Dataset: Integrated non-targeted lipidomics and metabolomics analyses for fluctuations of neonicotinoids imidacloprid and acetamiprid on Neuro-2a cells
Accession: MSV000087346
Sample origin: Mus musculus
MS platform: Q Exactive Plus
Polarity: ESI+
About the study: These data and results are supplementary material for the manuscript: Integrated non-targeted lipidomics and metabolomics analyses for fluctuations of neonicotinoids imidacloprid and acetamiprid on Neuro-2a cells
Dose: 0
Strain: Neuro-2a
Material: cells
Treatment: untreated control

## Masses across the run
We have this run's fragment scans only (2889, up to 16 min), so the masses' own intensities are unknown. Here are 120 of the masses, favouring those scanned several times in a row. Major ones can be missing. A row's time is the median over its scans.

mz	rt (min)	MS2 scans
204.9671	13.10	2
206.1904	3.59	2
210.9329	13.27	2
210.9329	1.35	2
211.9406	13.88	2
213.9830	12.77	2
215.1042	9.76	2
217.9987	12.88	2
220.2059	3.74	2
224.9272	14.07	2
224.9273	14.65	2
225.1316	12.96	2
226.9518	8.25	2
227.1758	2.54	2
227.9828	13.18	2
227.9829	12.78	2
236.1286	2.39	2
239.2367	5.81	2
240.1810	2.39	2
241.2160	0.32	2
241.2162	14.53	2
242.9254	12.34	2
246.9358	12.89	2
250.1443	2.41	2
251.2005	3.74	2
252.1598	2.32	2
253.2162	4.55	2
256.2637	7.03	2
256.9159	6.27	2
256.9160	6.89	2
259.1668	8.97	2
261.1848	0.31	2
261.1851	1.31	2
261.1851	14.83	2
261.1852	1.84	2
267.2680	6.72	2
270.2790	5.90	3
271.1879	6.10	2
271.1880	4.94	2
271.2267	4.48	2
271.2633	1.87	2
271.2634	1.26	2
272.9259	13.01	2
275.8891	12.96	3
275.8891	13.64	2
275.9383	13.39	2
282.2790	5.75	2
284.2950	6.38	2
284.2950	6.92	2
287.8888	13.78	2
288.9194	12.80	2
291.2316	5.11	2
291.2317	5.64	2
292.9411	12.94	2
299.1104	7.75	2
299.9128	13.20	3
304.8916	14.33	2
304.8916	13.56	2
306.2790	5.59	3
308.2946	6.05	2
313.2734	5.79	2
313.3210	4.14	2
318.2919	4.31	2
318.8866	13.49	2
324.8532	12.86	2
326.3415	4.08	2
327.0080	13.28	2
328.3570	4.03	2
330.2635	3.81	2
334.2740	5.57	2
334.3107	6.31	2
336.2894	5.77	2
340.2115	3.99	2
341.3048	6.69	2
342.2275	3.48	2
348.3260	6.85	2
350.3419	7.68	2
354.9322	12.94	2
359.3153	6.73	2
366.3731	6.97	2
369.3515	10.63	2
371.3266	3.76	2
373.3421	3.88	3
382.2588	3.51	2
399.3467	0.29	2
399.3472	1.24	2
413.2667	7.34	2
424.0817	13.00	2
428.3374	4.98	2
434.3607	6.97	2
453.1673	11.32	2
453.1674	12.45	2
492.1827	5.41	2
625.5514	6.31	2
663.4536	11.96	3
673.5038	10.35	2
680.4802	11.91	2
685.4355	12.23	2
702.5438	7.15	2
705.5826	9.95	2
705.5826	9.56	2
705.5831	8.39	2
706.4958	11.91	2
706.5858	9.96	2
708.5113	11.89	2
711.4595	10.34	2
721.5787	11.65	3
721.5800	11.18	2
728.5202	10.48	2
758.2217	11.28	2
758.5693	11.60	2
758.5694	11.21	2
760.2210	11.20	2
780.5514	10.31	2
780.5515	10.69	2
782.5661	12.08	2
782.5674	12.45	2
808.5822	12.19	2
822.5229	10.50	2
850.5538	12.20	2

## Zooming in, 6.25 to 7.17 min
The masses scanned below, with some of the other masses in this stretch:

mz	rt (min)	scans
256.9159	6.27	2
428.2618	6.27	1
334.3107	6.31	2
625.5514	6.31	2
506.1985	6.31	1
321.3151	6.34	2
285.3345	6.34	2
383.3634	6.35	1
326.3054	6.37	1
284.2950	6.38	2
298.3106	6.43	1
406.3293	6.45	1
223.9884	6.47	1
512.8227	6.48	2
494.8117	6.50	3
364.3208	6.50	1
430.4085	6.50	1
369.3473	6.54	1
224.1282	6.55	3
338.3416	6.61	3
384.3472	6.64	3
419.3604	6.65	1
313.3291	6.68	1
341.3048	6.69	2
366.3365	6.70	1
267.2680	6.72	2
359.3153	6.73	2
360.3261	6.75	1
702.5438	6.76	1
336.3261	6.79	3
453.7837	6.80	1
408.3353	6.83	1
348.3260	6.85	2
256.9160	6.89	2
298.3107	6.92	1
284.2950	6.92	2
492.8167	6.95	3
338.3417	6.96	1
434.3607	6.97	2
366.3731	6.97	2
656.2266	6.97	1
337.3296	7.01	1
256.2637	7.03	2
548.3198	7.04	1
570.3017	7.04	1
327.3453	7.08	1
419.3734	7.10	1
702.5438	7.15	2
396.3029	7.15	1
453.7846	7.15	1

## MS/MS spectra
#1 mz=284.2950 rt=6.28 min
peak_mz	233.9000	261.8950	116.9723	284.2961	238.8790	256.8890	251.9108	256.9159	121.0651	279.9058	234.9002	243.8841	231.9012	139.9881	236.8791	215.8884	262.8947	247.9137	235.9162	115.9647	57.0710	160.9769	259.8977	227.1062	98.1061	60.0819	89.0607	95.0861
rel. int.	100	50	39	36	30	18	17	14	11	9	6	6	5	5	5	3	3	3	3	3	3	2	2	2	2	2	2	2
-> Likely inorganic or metal-containing ion.

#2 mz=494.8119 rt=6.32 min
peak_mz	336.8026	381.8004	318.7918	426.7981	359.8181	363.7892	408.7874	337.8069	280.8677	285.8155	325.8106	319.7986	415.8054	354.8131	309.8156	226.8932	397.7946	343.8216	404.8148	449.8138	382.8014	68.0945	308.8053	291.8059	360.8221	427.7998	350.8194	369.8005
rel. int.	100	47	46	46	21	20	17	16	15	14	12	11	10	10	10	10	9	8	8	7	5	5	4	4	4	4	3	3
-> Likely inorganic or metal-containing ion.

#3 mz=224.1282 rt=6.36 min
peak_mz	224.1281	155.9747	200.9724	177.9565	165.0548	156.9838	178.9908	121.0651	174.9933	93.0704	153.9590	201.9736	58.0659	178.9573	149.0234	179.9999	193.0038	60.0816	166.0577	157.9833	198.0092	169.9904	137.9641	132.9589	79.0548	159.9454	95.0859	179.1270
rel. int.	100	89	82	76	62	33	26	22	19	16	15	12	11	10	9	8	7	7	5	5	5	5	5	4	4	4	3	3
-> Tentative composition C12H18NO3+. Much of the strong signal is not assigned to this ion.

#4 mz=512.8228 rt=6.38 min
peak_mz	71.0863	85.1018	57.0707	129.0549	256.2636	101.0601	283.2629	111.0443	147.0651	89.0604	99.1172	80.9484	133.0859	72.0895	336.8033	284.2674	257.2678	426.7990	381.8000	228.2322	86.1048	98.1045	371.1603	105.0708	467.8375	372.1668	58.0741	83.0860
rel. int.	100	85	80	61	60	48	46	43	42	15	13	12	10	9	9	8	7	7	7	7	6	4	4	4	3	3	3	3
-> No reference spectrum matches. No confident formula. Fragments with one fitting formula: 129.0549 C6H9O3+, 111.0443 C6H7O2+, 101.0601 C5H9O2+, 99.1172 C7H15+, 89.0604 C4H9O2+, 85.1018 C6H13+, 71.0863 C5H11+.

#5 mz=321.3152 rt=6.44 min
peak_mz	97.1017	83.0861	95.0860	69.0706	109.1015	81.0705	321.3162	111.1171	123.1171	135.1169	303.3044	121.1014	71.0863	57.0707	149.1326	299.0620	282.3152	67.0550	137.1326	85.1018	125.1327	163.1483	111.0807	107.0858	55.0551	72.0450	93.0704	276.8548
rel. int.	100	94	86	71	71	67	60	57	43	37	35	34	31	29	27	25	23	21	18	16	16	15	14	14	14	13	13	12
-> C22H41O+; most likely C22H42O2 as [M+H-H2O]+. No structure assigned. Likely class: Fatty Acyls.
Peak assignments:
  55.0551 = C4H7+
  57.0707 = C4H9+
  67.0550 = C5H7+
  69.0706 = C5H9+
  71.0863 = C5H11+
  81.0705 = C6H9+
  83.0861 = C6H11+
  85.1018 = C6H13+
  93.0704 = C7H9+
  95.0860 = C7H11+
  97.1017 = C7H13+
  107.0858 = C8H11+
  109.1015 = C8H13+
  111.0807 = C7H11O+
  111.1171 = C8H15+
  121.1014 = C9H13+
  123.1171 = C9H15+
  125.1327 = C9H17+
  135.1169 = C10H15+
  137.1326 = C10H17+
  149.1326 = C11H17+
  163.1483 = C12H19+
  303.3044 = C22H39+ (H2O lost)
  321.3162 = C22H41O+ (precursor)

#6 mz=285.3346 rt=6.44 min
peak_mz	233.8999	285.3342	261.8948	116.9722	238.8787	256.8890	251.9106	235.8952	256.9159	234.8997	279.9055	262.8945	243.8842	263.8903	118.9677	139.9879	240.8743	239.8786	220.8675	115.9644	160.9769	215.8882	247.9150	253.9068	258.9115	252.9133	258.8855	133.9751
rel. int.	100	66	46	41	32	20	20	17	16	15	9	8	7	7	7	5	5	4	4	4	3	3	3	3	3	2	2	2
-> Likely inorganic or metal-containing ion.

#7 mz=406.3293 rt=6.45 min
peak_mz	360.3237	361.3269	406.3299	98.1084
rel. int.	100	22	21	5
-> C23H45NNaO3+; most likely C23H45NO3 as [M+Na]+. No structure assigned.
Peak assignments:
  360.3237 = C22H43NNaO+ (CH2O2 lost)
  406.3299 = C23H45NNaO3+ (precursor)
Structure candidates for C23H45NO3 [M+Na]+, most likely first:
  Serinolamide A, CCCCCCCCCCCCCC=CCCC(=O)N(C)C(CO)COC: 26%
  something else: 74%

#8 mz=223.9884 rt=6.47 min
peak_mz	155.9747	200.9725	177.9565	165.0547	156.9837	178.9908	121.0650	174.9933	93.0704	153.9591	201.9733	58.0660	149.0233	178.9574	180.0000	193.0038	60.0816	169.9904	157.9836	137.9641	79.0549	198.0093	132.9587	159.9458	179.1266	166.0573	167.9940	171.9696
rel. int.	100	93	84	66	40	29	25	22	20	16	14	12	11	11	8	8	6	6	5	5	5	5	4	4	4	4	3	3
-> Likely inorganic or metal-containing ion. This scan alone may not settle the call.

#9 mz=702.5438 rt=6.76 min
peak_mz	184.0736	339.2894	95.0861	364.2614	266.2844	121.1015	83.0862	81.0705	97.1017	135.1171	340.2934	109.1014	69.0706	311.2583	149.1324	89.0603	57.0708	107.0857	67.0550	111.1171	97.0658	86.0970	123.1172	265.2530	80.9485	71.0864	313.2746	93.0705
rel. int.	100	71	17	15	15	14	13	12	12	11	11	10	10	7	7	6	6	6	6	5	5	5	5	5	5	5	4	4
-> Composition C39H77NO7P+; not identified further. Likely class: Glycerophospholipids.
Peak assignments:
  57.0708 = C4H9+
  67.0550 = C5H7+
  69.0706 = C5H9+
  71.0864 = C5H11+
  81.0705 = C6H9+
  83.0862 = C6H11+
  86.0970 = C5H12N+
  95.0861 = C7H11+
  97.0658 = C6H9O+
  97.1017 = C7H13+
  107.0857 = C8H11+
  109.1014 = C8H13+
  111.1171 = C8H15+
  121.1015 = C9H13+
  123.1172 = C9H15+
  135.1171 = C10H15+
  149.1324 = C11H17+
  184.0736 = C5H15NO4P+
  265.2530 = C18H33O+
  266.2844 = C18H36N+
  311.2583 = C19H35O3+
  313.2746 = C19H37O3+
  339.2894 = C21H39O3+
  364.2614 = C18H39NO4P+

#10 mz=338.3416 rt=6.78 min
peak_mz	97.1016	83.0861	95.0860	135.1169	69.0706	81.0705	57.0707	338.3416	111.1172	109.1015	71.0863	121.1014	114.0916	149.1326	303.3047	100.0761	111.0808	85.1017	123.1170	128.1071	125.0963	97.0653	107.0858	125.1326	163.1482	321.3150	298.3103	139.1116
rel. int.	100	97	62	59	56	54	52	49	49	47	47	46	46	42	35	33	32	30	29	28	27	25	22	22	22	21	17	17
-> C22H43NO, seen as [M+H]+: FA 22:1 amide. (fatty acid amide).
Peak assignments:
  57.0707 = C4H9+
  69.0706 = C5H9+
  71.0863 = C5H11+
  81.0705 = C6H9+
  83.0861 = C6H11+
  85.1017 = C6H13+
  95.0860 = C7H11+
  97.0653 = C6H9O+
  97.1016 = C7H13+
  100.0761 = C5H10NO+
  107.0858 = C8H11+
  109.1015 = C8H13+
  111.0808 = C7H11O+
  111.1172 = C8H15+
  114.0916 = C6H12NO+
  121.1014 = C9H13+
  123.1170 = C9H15+
  125.0963 = C8H13O+
  125.1326 = C9H17+
  128.1071 = C7H14NO+
  135.1169 = C10H15+
  139.1116 = C9H15O+
  149.1326 = C11H17+
  163.1482 = C12H19+
  303.3047 = C22H39+ (H2O + NH3 lost)
  321.3150 = C22H41O+ (NH3 lost)
  338.3416 = C22H44NO+ (precursor)

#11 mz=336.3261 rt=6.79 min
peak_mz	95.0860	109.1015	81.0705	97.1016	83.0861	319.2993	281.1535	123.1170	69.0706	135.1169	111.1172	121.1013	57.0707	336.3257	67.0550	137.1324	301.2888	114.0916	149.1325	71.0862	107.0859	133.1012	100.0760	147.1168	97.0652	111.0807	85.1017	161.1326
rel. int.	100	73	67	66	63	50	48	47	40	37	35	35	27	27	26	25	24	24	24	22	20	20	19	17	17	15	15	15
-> C22H42NO+; most likely C22H41NO as [M+H]+. No structure assigned.
Peak assignments:
  57.0707 = C4H9+
  67.0550 = C5H7+
  69.0706 = C5H9+
  71.0862 = C5H11+
  81.0705 = C6H9+
  83.0861 = C6H11+
  85.1017 = C6H13+
  95.0860 = C7H11+
  97.0652 = C6H9O+
  97.1016 = C7H13+
  100.0760 = C5H10NO+
  107.0859 = C8H11+
  109.1015 = C8H13+
  111.0807 = C7H11O+
  111.1172 = C8H15+
  114.0916 = C6H12NO+
  121.1013 = C9H13+
  123.1170 = C9H15+
  133.1012 = C10H13+
  135.1169 = C10H15+
  137.1324 = C10H17+
  147.1168 = C11H15+
  149.1325 = C11H17+
  161.1326 = C12H17+
  301.2888 = C22H37+ (H2O + NH3 lost)
  319.2993 = C22H39O+ (NH3 lost)
  336.3257 = C22H42NO+ (precursor)

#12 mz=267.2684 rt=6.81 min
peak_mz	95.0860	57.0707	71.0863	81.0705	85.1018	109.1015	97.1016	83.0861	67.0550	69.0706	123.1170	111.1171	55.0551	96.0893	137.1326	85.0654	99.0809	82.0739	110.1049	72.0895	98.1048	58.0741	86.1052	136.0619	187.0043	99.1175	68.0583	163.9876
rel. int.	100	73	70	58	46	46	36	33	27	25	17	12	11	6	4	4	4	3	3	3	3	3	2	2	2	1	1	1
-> Composition C18H35O+; not identified further. Likely class: Fatty Acyls.
Peak assignments:
  55.0551 = C4H7+
  57.0707 = C4H9+
  67.0550 = C5H7+
  69.0706 = C5H9+
  71.0863 = C5H11+
  81.0705 = C6H9+
  83.0861 = C6H11+
  85.1018 = C6H13+
  95.0860 = C7H11+
  97.1016 = C7H13+
  109.1015 = C8H13+
  111.1171 = C8H15+
  123.1170 = C9H15+
  137.1326 = C10H17+

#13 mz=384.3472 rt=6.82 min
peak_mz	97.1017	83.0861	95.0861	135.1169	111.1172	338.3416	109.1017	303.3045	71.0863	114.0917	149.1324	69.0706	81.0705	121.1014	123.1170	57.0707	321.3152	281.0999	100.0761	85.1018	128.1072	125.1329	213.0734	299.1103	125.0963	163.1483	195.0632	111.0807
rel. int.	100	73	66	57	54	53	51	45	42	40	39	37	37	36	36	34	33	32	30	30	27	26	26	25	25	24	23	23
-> C23H46NO3+; most likely C23H45NO3 as [M+H]+. No structure assigned.
Peak assignments:
  57.0707 = C4H9+
  69.0706 = C5H9+
  71.0863 = C5H11+
  81.0705 = C6H9+
  83.0861 = C6H11+
  85.1018 = C6H13+
  95.0861 = C7H11+
  97.1017 = C7H13+
  100.0761 = C5H10NO+
  109.1017 = C8H13+
  111.0807 = C7H11O+
  111.1172 = C8H15+
  114.0917 = C6H12NO+
  121.1014 = C9H13+
  123.1170 = C9H15+
  125.0963 = C8H13O+
  125.1329 = C9H17+
  128.1072 = C7H14NO+
  135.1169 = C10H15+
  149.1324 = C11H17+
  163.1483 = C12H19+
  303.3045 = C22H39+
  321.3152 = C22H41O+ (CH5NO2 lost)
  338.3416 = C22H44NO+ (CH2O2 lost)

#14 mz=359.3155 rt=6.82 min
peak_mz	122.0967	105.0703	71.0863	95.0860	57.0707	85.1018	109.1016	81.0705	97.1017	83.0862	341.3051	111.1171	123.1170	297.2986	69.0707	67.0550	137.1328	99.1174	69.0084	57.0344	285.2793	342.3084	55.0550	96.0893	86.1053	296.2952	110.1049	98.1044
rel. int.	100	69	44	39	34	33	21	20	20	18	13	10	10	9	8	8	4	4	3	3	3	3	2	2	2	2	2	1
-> Composition C21H43O4+; not identified further. Likely class: Glycerolipids.
Peak assignments:
  57.0707 = C4H9+
  67.0550 = C5H7+
  69.0707 = C5H9+
  71.0863 = C5H11+
  81.0705 = C6H9+
  83.0862 = C6H11+
  85.1018 = C6H13+
  95.0860 = C7H11+
  97.1017 = C7H13+
  105.0703 = C8H9+
  109.1016 = C8H13+
  111.1171 = C8H15+
  123.1170 = C9H15+
  137.1328 = C10H17+
  341.3051 = C21H41O3+ (H2O lost)

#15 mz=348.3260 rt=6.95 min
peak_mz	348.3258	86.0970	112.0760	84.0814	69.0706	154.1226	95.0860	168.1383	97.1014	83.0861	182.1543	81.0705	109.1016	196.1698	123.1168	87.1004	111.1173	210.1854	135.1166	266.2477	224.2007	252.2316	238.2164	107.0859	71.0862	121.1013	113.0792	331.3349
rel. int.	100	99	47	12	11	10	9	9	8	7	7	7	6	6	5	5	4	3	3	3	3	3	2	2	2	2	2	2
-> Composition C23H42NO+; not identified further. Likely class: Piperidines.
Peak assignments:
  69.0706 = C5H9+
  81.0705 = C6H9+
  83.0861 = C6H11+
  84.0814 = C5H10N+
  86.0970 = C5H12N+
  95.0860 = C7H11+
  97.1014 = C7H13+
  109.1016 = C8H13+
  111.1173 = C8H15+
  112.0760 = C6H10NO+
  123.1168 = C9H15+
  154.1226 = C9H16NO+
  168.1383 = C10H18NO+
  182.1543 = C11H20NO+
  196.1698 = C12H22NO+
  348.3258 = C23H42NO+ (precursor)

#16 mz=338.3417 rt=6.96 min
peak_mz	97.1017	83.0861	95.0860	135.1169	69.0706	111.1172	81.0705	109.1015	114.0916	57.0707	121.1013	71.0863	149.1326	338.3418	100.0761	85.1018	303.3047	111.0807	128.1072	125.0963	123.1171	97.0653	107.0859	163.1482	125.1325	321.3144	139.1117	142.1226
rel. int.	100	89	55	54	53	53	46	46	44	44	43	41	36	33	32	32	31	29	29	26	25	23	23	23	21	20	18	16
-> [M+H]+ of FA 22:1 amide, C22H43NO; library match, given at the level the spectrum supports. Compound class: fatty acid amide.
Peak assignments:
  57.0707 = C4H9+
  69.0706 = C5H9+
  71.0863 = C5H11+
  81.0705 = C6H9+
  83.0861 = C6H11+
  85.1018 = C6H13+
  95.0860 = C7H11+
  97.0653 = C6H9O+
  97.1017 = C7H13+
  100.0761 = C5H10NO+
  107.0859 = C8H11+
  109.1015 = C8H13+
  111.0807 = C7H11O+
  111.1172 = C8H15+
  114.0916 = C6H12NO+
  121.1013 = C9H13+
  123.1171 = C9H15+
  125.0963 = C8H13O+
  125.1325 = C9H17+
  128.1072 = C7H14NO+
  135.1169 = C10H15+
  139.1117 = C9H15O+
  142.1226 = C8H16NO+
  149.1326 = C11H17+
  163.1482 = C12H19+
  303.3047 = C22H39+ (H2O + NH3 lost)
  338.3418 = C22H44NO+ (precursor)

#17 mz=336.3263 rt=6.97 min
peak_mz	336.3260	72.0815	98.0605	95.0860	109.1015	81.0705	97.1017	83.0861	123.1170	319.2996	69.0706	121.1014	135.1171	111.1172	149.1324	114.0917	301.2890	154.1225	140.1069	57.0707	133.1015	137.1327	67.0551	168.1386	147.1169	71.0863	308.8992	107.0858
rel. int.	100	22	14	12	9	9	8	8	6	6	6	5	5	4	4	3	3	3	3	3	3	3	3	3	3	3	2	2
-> C22H42NO+; most likely C22H41NO as [M+H]+. No structure assigned.
Peak assignments:
  57.0707 = C4H9+
  67.0551 = C5H7+
  69.0706 = C5H9+
  71.0863 = C5H11+
  72.0815 = C4H10N+
  81.0705 = C6H9+
  83.0861 = C6H11+
  95.0860 = C7H11+
  97.1017 = C7H13+
  98.0605 = C5H8NO+
  107.0858 = C8H11+
  109.1015 = C8H13+
  111.1172 = C8H15+
  114.0917 = C6H12NO+
  121.1014 = C9H13+
  123.1170 = C9H15+
  133.1015 = C10H13+
  135.1171 = C10H15+
  137.1327 = C10H17+
  140.1069 = C8H14NO+
  147.1169 = C11H15+
  149.1324 = C11H17+
  154.1225 = C9H16NO+
  168.1386 = C10H18NO+
  301.2890 = C22H37+ (H2O + NH3 lost)
  319.2996 = C22H39O+ (NH3 lost)
  336.3260 = C22H42NO+ (precursor)

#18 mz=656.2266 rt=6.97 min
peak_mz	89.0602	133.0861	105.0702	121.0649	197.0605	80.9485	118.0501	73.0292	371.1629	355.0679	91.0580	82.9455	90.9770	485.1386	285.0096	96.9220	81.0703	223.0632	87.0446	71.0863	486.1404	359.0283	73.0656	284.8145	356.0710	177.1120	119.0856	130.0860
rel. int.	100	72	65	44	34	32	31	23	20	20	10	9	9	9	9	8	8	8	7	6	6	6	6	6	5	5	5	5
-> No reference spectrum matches. Formula candidates: C32H38N3O10S+ 0.11. Fragments with one fitting formula: 133.0861 C6H13O3+, 121.0649 C8H9O+, 119.0856 C9H11+, 118.0501 C4H8NO3+, 105.0702 C8H9+, 89.0602 C4H9O2+, 87.0446 C4H7O2+, 81.0703 C6H9+, 73.0656 C4H9O+, 73.0292 C3H5O2+, 71.0863 C5H11+.

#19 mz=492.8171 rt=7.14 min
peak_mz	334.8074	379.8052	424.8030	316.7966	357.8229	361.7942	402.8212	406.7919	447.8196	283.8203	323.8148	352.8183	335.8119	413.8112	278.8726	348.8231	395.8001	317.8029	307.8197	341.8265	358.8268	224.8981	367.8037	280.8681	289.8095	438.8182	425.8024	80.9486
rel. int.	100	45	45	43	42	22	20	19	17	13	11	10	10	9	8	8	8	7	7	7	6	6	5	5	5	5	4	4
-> Likely inorganic or metal-containing ion.

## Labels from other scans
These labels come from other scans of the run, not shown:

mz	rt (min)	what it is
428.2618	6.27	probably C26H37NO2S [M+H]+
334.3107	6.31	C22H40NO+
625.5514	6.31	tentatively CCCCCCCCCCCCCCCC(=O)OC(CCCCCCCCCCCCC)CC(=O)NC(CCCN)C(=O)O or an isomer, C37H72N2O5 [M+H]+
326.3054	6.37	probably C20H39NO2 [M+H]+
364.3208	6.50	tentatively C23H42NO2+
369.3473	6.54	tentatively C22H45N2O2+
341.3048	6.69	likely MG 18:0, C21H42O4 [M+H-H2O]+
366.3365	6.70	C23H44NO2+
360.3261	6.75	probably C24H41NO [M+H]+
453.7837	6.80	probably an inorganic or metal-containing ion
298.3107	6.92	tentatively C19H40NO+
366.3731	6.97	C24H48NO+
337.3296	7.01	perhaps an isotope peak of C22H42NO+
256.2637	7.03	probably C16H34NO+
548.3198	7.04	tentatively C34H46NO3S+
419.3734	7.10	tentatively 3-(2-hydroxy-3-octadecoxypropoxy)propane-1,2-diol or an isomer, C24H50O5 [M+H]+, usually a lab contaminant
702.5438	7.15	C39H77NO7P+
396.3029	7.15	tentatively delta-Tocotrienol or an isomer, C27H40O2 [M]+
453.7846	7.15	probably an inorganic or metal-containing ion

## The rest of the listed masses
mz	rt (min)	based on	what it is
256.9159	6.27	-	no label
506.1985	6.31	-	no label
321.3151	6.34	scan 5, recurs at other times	probably C22H42O2 [M+H-H2O]+ (perhaps background, or a peak's tail)
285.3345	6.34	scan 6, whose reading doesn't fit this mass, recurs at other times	no label (perhaps background, or a peak's tail)
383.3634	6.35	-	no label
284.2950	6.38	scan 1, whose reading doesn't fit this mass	no label
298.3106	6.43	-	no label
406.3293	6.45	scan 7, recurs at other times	probably C23H45NO3 [M+Na]+ (perhaps background, or a peak's tail)
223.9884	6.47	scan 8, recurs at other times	probably an inorganic or metal-containing ion (perhaps background, or a peak's tail)
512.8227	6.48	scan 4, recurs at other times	no label (perhaps background, or a peak's tail)
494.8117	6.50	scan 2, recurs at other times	probably an inorganic or metal-containing ion (perhaps background, or a peak's tail)
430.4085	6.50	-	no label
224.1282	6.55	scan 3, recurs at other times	tentatively C12H18NO3+ (the spectrum may be mixed) (perhaps background, or a peak's tail)
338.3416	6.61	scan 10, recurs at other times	putatively FA 22:1 amide, C22H43NO [M+H]+, usually a lab contaminant (perhaps background, or a peak's tail)
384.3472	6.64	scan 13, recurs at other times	probably C23H45NO3 [M+H]+ (perhaps background, or a peak's tail)
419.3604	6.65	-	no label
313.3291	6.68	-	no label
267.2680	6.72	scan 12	C18H35O+
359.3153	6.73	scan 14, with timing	probably [M+H]+ of the molecule that gives 341.3048 (likely MG 18:0)
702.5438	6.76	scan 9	C39H77NO7P+
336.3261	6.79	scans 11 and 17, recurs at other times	probably C22H41NO [M+H]+ (perhaps background, or a peak's tail)
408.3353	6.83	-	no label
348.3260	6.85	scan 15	C23H42NO+
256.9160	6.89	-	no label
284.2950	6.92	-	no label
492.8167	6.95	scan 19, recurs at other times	probably an inorganic or metal-containing ion (perhaps background, or a peak's tail)
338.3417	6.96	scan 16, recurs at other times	putatively FA 22:1 amide, C22H43NO [M+H]+, usually a lab contaminant (perhaps background, or a peak's tail)
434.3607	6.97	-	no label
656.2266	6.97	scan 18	no label
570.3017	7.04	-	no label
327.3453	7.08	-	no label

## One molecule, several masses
- At 6.69 min, 2 masses probably come from one molecule, likely MG 18:0 (C21H42O4): 341.3048 [M+H-H2O]+ and 359.3153 [M+H]+.